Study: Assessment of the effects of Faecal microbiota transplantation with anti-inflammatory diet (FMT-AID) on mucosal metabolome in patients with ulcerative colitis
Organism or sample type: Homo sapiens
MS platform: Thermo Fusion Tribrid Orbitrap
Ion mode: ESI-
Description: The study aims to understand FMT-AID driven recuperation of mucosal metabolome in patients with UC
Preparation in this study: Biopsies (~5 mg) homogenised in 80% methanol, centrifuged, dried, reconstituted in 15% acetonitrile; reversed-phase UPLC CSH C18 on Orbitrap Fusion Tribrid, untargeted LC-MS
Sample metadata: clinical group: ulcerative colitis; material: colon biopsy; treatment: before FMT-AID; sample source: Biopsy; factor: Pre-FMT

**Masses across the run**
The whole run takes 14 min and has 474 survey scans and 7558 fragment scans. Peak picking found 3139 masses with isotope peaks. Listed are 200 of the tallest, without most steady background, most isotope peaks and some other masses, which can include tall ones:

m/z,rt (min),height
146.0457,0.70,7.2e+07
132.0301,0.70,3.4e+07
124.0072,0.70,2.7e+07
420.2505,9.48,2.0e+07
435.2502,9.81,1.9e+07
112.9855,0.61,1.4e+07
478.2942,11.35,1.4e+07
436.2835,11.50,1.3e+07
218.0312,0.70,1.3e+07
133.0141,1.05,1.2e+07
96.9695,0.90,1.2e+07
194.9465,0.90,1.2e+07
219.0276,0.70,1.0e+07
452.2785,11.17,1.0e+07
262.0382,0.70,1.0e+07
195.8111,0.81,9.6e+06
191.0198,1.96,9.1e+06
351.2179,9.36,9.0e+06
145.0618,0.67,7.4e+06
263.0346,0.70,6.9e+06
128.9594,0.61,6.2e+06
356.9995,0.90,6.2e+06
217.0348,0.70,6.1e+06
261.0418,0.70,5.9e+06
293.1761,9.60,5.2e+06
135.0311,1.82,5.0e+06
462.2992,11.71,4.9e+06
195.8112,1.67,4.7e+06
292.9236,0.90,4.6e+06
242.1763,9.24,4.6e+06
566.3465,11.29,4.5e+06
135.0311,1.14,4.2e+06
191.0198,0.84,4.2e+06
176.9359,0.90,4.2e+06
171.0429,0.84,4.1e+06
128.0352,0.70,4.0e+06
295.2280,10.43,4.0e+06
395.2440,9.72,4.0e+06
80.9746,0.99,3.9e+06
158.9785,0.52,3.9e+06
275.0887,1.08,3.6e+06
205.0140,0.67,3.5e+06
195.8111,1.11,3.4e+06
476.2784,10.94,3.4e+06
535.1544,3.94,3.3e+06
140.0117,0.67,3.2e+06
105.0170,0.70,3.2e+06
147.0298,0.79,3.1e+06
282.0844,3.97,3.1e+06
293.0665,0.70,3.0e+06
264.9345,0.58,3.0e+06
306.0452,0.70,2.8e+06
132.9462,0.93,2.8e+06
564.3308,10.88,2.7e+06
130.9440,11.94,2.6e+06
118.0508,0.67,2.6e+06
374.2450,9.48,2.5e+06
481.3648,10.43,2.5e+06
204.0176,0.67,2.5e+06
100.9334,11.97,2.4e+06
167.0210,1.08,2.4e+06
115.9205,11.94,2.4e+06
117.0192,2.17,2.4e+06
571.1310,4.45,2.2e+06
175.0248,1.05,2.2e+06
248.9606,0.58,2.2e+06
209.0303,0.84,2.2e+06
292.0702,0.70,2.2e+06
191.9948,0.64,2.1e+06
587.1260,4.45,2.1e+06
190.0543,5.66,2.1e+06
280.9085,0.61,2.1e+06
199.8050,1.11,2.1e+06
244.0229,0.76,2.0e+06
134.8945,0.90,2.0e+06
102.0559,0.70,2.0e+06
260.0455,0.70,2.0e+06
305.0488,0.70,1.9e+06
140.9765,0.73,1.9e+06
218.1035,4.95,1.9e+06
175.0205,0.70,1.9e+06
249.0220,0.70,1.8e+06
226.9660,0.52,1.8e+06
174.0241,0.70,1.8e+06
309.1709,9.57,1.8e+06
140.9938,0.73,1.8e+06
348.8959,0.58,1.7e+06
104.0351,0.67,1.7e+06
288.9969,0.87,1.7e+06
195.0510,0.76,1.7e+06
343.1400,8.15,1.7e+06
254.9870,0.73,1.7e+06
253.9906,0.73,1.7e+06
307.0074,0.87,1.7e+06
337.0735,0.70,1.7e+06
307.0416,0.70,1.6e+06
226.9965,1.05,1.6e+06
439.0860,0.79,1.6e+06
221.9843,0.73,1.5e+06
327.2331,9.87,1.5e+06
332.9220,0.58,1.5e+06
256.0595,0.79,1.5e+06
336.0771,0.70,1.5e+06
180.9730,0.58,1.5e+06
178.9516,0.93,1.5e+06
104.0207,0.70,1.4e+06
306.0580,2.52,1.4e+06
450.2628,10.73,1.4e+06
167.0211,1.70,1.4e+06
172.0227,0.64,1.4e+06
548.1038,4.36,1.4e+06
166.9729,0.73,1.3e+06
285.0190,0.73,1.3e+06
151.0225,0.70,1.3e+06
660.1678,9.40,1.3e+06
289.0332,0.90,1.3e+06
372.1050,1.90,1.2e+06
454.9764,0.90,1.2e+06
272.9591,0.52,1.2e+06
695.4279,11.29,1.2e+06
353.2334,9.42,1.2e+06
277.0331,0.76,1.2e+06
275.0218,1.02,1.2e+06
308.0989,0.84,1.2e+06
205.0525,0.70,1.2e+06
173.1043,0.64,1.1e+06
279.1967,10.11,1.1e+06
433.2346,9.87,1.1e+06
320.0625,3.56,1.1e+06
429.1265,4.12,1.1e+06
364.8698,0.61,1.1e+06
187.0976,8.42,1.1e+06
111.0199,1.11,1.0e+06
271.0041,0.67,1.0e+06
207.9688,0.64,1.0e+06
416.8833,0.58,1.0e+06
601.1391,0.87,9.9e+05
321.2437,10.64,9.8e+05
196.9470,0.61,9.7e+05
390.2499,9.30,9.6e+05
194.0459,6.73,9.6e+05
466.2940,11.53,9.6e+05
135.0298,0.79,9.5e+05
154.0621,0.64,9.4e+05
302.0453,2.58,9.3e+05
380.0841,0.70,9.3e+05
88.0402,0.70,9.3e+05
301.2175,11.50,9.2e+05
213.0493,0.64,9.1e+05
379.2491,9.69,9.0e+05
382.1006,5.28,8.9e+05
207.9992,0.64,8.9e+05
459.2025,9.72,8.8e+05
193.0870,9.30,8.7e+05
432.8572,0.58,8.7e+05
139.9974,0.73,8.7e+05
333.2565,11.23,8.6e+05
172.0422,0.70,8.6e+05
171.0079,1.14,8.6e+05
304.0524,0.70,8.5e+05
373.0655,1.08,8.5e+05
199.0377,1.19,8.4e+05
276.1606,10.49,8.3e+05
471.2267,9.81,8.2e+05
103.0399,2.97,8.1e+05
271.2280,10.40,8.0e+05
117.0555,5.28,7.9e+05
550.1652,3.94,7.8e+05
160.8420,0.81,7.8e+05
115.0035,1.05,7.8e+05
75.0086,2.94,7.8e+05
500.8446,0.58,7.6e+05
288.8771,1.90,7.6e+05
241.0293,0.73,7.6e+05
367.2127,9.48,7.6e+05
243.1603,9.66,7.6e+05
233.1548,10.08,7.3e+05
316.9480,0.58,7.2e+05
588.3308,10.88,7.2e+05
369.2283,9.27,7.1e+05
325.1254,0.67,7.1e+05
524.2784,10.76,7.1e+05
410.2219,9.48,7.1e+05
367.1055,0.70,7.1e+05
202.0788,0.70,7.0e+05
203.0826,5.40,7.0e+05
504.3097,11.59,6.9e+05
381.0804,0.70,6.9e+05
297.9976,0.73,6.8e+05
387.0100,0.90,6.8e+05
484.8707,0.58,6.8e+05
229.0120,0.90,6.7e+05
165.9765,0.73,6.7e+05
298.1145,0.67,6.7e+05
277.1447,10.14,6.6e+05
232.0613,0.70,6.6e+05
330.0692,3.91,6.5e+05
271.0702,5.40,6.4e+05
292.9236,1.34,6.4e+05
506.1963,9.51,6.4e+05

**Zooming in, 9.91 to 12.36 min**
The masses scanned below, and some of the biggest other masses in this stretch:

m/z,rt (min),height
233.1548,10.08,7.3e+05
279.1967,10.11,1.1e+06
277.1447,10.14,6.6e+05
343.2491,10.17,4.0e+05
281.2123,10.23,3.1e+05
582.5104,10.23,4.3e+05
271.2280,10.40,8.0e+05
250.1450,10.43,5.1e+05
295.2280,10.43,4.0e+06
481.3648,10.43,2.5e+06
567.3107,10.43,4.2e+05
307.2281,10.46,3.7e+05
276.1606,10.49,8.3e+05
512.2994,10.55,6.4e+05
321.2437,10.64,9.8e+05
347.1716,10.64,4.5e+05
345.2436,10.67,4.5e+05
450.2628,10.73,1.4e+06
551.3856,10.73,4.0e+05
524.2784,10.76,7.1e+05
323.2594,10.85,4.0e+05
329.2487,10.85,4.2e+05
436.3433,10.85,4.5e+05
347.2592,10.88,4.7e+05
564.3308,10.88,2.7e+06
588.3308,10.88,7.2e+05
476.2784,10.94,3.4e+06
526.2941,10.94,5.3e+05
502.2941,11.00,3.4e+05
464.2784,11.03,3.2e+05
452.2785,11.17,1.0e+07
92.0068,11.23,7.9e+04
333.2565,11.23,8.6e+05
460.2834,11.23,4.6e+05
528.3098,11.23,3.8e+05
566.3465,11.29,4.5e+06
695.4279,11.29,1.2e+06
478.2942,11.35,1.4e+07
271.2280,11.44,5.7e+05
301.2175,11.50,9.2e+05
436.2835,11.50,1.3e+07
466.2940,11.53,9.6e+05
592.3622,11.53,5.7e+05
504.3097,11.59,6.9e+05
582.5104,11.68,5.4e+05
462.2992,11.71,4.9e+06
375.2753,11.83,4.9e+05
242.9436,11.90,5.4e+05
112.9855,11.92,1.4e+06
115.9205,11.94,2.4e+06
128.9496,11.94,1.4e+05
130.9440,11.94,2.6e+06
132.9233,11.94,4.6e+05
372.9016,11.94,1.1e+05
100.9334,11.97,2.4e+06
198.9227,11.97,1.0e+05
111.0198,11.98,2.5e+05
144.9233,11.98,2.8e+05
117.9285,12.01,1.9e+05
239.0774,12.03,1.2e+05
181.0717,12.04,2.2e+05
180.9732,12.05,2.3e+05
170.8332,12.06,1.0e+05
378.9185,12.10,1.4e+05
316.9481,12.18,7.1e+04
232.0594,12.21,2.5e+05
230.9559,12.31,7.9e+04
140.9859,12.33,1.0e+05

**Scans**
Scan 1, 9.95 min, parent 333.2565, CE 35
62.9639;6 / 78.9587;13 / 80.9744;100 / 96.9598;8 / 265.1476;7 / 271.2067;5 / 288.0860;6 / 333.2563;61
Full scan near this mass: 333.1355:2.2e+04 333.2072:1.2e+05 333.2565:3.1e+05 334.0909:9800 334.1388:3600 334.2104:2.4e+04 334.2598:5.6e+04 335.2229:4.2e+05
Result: Likely formula C18H39O3P ([M-H]-, ion C18H38O3P-). Estimated probability 0.93.
Possible structures for C18H39O3P [M-H]- (probability):
CCCCCCCCCCCCCCCCCCO[PH](=O)O 0.29
octadecan-3-yl dihydrogen phosphite, CCCCCCCCCCCCCCCC(CC)OP(O)O 0.03
CC(C)CCCCCCCCCCCCCCCOP(O)O (in silico) 0.03
something else 0.65
Fragment ions:
333.2563: precursor
80.9744: H2O3P-
78.9587: O3P-

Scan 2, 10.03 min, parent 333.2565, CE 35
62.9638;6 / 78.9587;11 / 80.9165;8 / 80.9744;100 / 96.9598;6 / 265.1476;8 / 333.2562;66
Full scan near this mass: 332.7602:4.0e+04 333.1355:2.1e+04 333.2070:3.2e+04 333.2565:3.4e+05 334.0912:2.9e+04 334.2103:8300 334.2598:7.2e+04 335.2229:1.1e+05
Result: Likely formula C18H39O3P ([M-H]-, ion C18H38O3P-). Estimated probability 0.94.
Possible structures for C18H39O3P [M-H]- (probability):
CCCCCCCCCCCCCCCCCCO[PH](=O)O 0.29
octadecan-3-yl dihydrogen phosphite, CCCCCCCCCCCCCCCC(CC)OP(O)O 0.03
CC(C)CCCCCCCCCCCCCCCOP(O)O (in silico) 0.03
something else 0.65
Fragment ions:
333.2562: precursor
80.9744: H2O3P-
78.9587: O3P-

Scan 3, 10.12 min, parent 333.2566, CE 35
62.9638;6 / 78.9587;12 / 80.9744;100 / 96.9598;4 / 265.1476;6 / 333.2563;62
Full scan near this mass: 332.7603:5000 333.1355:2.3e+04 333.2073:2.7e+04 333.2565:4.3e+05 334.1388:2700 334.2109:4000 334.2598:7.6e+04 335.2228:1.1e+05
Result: Likely formula C18H39O3P ([M-H]-, ion C18H38O3P-). Estimated probability 0.95.
Possible structures for C18H39O3P [M-H]- (probability):
CCCCCCCCCCCCCCCCCCO[PH](=O)O 0.29
octadecan-3-yl dihydrogen phosphite, CCCCCCCCCCCCCCCC(CC)OP(O)O 0.03
CC(C)CCCCCCCCCCCCCCCOP(O)O (in silico) 0.03
something else 0.65
Fragment ions:
333.2563: precursor
80.9744: H2O3P-
78.9587: O3P-

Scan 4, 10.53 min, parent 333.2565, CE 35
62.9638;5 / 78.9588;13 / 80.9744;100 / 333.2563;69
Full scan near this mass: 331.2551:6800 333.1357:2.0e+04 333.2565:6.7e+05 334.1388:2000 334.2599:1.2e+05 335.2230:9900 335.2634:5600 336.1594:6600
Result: Likely formula C18H39O3P ([M-H]-, ion C18H38O3P-). Estimated probability 0.95.
Possible structures for C18H39O3P [M-H]- (probability):
CCCCCCCCCCCCCCCCCCO[PH](=O)O 0.29
octadecan-3-yl dihydrogen phosphite, CCCCCCCCCCCCCCCC(CC)OP(O)O 0.03
CC(C)CCCCCCCCCCCCCCCOP(O)O (in silico) 0.03
something else 0.65
Fragment ions:
333.2563: precursor
80.9744: H2O3P-
78.9588: O3P-

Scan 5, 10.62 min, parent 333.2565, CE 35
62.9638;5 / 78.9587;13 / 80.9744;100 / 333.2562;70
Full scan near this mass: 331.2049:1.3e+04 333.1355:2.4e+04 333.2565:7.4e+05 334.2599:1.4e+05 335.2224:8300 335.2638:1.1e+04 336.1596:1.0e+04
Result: Likely formula C18H39O3P ([M-H]-, ion C18H38O3P-). Estimated probability 0.95.
Possible structures for C18H39O3P [M-H]- (probability):
CCCCCCCCCCCCCCCCCCO[PH](=O)O 0.29
octadecan-3-yl dihydrogen phosphite, CCCCCCCCCCCCCCCC(CC)OP(O)O 0.03
CC(C)CCCCCCCCCCCCCCCOP(O)O (in silico) 0.03
something else 0.65
Fragment ions:
333.2562: precursor
80.9744: H2O3P-
78.9587: O3P-

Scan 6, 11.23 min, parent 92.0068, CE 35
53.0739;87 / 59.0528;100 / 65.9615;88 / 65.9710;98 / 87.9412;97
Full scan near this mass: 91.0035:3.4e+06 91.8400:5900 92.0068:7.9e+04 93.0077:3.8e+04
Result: Reads as inorganic or metal-containing ion. Estimated probability 0.65.

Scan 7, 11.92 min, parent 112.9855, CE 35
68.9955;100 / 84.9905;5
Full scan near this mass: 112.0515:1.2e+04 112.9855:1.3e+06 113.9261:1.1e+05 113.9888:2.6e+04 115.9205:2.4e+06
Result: [M-H]- of C2HF3O2, probably Trifluoroacetic acid, O=C(O)C(F)(F)F. Estimated probability 0.81. Class: Carboxylic acids and derivatives.
Possible structures for C2HF3O2 [M-H]- (probability):
Trifluoroacetic acid, O=C(O)C(F)(F)F 0.81
something else 0.19
Fragment ions:
84.9905: CF3O- (CO lost)
68.9955: CF3- (CO2 lost)

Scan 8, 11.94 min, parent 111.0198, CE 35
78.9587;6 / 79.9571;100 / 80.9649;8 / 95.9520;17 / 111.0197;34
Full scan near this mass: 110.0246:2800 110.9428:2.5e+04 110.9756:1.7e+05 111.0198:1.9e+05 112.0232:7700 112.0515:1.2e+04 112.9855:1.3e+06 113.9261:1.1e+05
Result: Reads as inorganic or metal-containing ion. Estimated probability 0.80. The spectrum may be mixed.

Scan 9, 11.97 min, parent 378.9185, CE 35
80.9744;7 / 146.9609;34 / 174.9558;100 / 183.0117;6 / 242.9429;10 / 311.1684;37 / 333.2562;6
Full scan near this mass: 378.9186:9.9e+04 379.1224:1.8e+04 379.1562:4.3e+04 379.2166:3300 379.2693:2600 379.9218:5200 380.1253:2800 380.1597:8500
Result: Reads as inorganic or metal-containing ion. Estimated probability 0.80.

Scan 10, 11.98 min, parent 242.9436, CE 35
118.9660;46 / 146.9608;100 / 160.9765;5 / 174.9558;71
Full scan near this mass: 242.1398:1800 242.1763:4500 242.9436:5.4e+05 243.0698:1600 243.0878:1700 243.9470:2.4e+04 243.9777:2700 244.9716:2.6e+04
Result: Reads as inorganic or metal-containing ion. Estimated probability 0.80.

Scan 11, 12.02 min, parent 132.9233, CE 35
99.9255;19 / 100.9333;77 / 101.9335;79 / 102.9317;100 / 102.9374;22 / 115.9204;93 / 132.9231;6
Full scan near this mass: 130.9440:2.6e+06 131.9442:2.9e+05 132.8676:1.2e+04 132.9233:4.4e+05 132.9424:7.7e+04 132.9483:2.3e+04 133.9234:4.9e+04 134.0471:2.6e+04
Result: Reads as inorganic or metal-containing ion. Estimated probability 0.80.

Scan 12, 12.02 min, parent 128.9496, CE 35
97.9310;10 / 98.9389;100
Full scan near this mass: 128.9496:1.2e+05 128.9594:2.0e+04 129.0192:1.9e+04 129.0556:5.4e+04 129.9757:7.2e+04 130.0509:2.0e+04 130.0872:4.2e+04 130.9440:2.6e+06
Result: Reads as inorganic or metal-containing ion. Estimated probability 0.80.

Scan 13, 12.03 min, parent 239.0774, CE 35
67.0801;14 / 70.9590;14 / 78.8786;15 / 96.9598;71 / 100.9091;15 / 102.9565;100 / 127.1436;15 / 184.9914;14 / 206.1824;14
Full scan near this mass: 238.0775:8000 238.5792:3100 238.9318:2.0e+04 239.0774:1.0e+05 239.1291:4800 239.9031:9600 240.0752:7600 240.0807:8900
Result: Best ion formula, uncertain: C8H15O8-. This scan alone may not settle the call. Some main peaks are unassigned, so the spectrum may be mixed.

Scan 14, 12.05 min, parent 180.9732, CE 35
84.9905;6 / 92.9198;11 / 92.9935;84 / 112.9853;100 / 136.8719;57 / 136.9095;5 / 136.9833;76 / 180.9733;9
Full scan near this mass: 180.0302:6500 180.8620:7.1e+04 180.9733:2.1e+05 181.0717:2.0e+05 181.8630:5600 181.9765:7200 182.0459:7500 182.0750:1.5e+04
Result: [M-H+HCOONa]- of C2HF3O2, probably Trifluoroacetic acid, O=C(O)C(F)(F)F. This ion alone may not settle the call. Estimated probability 0.73. The spectrum may be mixed.
Fragment ions:
180.9733: precursor
136.9833: C2HF3NaO2- (CO2 lost)
112.9853: C2F3O2- (CHNaO2 lost)
84.9905: CF3O- (C2HNaO3 lost)

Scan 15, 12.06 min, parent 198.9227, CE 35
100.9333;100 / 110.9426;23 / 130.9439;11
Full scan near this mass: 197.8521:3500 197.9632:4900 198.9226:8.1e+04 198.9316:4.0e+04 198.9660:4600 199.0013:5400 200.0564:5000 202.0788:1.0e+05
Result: Reads as inorganic or metal-containing ion. Estimated probability 0.80.

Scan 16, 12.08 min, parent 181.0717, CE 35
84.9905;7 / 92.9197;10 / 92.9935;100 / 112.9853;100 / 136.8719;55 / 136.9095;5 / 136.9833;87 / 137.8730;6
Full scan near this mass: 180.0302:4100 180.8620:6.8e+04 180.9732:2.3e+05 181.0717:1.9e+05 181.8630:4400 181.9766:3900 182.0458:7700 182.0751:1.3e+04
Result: Best ion formula, uncertain: C6H13O6-. Some main peaks are unassigned, so the spectrum may be mixed. The spectrum may be mixed.

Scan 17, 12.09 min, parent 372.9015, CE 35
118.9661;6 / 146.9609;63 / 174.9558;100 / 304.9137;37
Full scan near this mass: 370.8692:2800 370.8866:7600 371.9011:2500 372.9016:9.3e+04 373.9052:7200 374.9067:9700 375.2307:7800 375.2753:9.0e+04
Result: Reads as inorganic or metal-containing ion. Estimated probability 0.80.

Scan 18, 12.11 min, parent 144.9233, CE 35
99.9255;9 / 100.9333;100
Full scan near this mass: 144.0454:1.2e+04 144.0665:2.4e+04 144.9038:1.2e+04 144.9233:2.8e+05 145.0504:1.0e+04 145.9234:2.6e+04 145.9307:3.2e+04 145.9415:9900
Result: Reads as inorganic or metal-containing ion. Estimated probability 0.80.

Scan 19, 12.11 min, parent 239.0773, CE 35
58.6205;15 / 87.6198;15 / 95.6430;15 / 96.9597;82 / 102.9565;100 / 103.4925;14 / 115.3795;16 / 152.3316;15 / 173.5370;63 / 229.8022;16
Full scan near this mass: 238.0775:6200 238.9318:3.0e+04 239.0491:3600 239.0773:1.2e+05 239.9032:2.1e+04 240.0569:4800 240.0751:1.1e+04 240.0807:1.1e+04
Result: Best ion formula, uncertain: C8H15O8-. Some main peaks are unassigned, so the spectrum may be mixed.

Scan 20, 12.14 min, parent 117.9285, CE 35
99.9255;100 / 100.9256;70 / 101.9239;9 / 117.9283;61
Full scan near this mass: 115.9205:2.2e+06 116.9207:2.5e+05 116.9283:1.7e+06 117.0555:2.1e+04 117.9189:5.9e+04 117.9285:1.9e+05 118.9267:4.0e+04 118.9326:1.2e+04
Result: Reads as inorganic or metal-containing ion. Estimated probability 0.80.

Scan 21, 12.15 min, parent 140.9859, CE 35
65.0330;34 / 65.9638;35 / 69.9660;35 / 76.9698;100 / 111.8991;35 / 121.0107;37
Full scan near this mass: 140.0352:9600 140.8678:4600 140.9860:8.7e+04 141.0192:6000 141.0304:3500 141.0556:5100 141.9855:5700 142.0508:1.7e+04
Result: Reads as inorganic or metal-containing ion. Estimated probability 0.65.

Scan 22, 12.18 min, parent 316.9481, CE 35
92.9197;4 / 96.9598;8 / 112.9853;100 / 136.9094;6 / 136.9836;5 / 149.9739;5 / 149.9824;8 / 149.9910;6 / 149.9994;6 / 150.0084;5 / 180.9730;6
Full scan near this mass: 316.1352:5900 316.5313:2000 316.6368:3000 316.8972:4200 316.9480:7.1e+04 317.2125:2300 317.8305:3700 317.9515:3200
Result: Reads as inorganic or metal-containing ion. Estimated probability 0.80.

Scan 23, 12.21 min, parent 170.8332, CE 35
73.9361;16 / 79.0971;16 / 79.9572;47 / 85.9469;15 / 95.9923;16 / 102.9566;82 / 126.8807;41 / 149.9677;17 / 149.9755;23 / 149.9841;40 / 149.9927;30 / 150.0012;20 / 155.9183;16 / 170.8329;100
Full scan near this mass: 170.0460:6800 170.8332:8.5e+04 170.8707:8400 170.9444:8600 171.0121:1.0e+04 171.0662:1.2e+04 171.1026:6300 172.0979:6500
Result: Reads as inorganic or metal-containing ion. Estimated probability 0.80.

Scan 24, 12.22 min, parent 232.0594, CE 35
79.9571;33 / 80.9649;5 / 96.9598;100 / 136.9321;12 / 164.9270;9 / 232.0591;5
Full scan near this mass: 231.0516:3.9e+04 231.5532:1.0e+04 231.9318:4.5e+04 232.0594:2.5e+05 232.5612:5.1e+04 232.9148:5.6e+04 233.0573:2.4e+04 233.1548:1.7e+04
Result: Reads as inorganic or metal-containing ion. Estimated probability 0.80.

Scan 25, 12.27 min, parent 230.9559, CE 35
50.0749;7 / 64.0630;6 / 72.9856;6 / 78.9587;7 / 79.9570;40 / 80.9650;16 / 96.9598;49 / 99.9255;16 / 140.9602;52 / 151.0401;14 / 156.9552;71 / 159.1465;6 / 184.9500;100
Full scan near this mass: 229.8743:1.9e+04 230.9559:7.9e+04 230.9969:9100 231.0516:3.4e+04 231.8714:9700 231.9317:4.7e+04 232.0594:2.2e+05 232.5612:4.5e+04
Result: Reads as inorganic or metal-containing ion. Estimated probability 0.80.

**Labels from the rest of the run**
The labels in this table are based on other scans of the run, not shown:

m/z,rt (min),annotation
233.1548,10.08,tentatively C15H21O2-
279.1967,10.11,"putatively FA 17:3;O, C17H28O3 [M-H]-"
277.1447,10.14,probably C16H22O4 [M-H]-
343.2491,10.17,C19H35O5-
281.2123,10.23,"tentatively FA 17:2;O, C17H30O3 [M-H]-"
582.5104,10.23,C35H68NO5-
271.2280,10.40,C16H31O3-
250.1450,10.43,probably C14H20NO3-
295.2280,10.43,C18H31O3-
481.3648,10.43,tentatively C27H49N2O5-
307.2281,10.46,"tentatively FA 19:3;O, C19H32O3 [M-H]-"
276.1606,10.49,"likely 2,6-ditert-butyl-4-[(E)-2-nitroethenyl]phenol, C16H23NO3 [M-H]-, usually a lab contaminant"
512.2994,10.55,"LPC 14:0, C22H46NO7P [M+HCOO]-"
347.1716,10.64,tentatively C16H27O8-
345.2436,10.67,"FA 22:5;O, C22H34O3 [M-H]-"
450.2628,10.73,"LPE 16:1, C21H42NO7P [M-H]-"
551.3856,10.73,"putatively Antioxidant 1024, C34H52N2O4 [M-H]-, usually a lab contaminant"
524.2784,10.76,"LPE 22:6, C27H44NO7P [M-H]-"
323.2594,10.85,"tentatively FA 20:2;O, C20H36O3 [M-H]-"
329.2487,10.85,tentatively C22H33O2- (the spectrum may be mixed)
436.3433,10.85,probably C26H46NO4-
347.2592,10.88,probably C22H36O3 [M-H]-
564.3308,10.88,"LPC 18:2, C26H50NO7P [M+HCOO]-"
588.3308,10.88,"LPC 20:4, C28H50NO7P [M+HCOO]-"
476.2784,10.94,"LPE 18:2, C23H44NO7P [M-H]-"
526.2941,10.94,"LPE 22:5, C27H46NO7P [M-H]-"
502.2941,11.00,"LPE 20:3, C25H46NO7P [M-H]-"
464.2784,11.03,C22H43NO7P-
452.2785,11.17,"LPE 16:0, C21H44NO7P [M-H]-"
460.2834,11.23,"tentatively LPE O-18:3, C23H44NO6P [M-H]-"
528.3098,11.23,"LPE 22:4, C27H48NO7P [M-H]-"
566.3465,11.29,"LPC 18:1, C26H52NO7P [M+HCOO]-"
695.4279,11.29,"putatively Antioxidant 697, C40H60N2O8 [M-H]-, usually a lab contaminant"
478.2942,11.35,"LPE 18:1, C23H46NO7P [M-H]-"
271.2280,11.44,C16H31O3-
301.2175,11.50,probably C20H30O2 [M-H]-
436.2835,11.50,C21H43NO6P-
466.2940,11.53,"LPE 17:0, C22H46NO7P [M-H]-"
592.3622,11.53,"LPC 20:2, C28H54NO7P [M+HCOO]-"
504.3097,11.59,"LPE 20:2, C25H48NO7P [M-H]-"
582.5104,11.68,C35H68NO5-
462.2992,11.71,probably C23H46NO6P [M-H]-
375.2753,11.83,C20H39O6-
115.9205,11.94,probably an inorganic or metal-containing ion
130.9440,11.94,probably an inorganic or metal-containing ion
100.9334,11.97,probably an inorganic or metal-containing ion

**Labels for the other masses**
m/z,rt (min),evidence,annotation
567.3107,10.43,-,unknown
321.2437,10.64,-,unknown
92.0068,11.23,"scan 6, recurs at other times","probably an inorganic or metal-containing ion (perhaps background, or a peak's tail)"
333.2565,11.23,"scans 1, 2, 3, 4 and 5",probably C18H39O3P [M-H]-
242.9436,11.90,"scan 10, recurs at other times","probably an inorganic or metal-containing ion (perhaps background, or a peak's tail)"
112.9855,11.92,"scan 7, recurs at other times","likely Trifluoroacetic acid, C2HF3O2 [M-H]-, usually a lab contaminant (perhaps background, or a peak's tail)"
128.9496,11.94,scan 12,probably an inorganic or metal-containing ion
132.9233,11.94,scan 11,probably an inorganic or metal-containing ion
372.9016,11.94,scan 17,probably an inorganic or metal-containing ion
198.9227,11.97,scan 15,probably an inorganic or metal-containing ion
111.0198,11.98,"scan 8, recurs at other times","probably an inorganic or metal-containing ion (perhaps background, or a peak's tail)"
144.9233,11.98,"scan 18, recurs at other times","probably an inorganic or metal-containing ion (perhaps background, or a peak's tail)"
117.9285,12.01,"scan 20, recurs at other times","probably an inorganic or metal-containing ion (perhaps background, or a peak's tail)"
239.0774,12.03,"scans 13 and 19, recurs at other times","tentatively C8H15O8- (the spectrum may be mixed) (perhaps background, or a peak's tail)"
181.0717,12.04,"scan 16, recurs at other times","tentatively C6H13O6- (the spectrum may be mixed) (perhaps background, or a peak's tail)"
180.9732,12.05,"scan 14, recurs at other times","likely Trifluoroacetic acid, C2HF3O2 [M-H+HCOONa]- (the spectrum may be mixed), usually a lab contaminant (perhaps background, or a peak's tail)"
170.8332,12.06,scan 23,probably an inorganic or metal-containing ion
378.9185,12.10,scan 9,probably an inorganic or metal-containing ion
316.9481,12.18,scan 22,probably an inorganic or metal-containing ion
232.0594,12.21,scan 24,probably an inorganic or metal-containing ion
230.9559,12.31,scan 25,probably an inorganic or metal-containing ion
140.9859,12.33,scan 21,probably an inorganic or metal-containing ion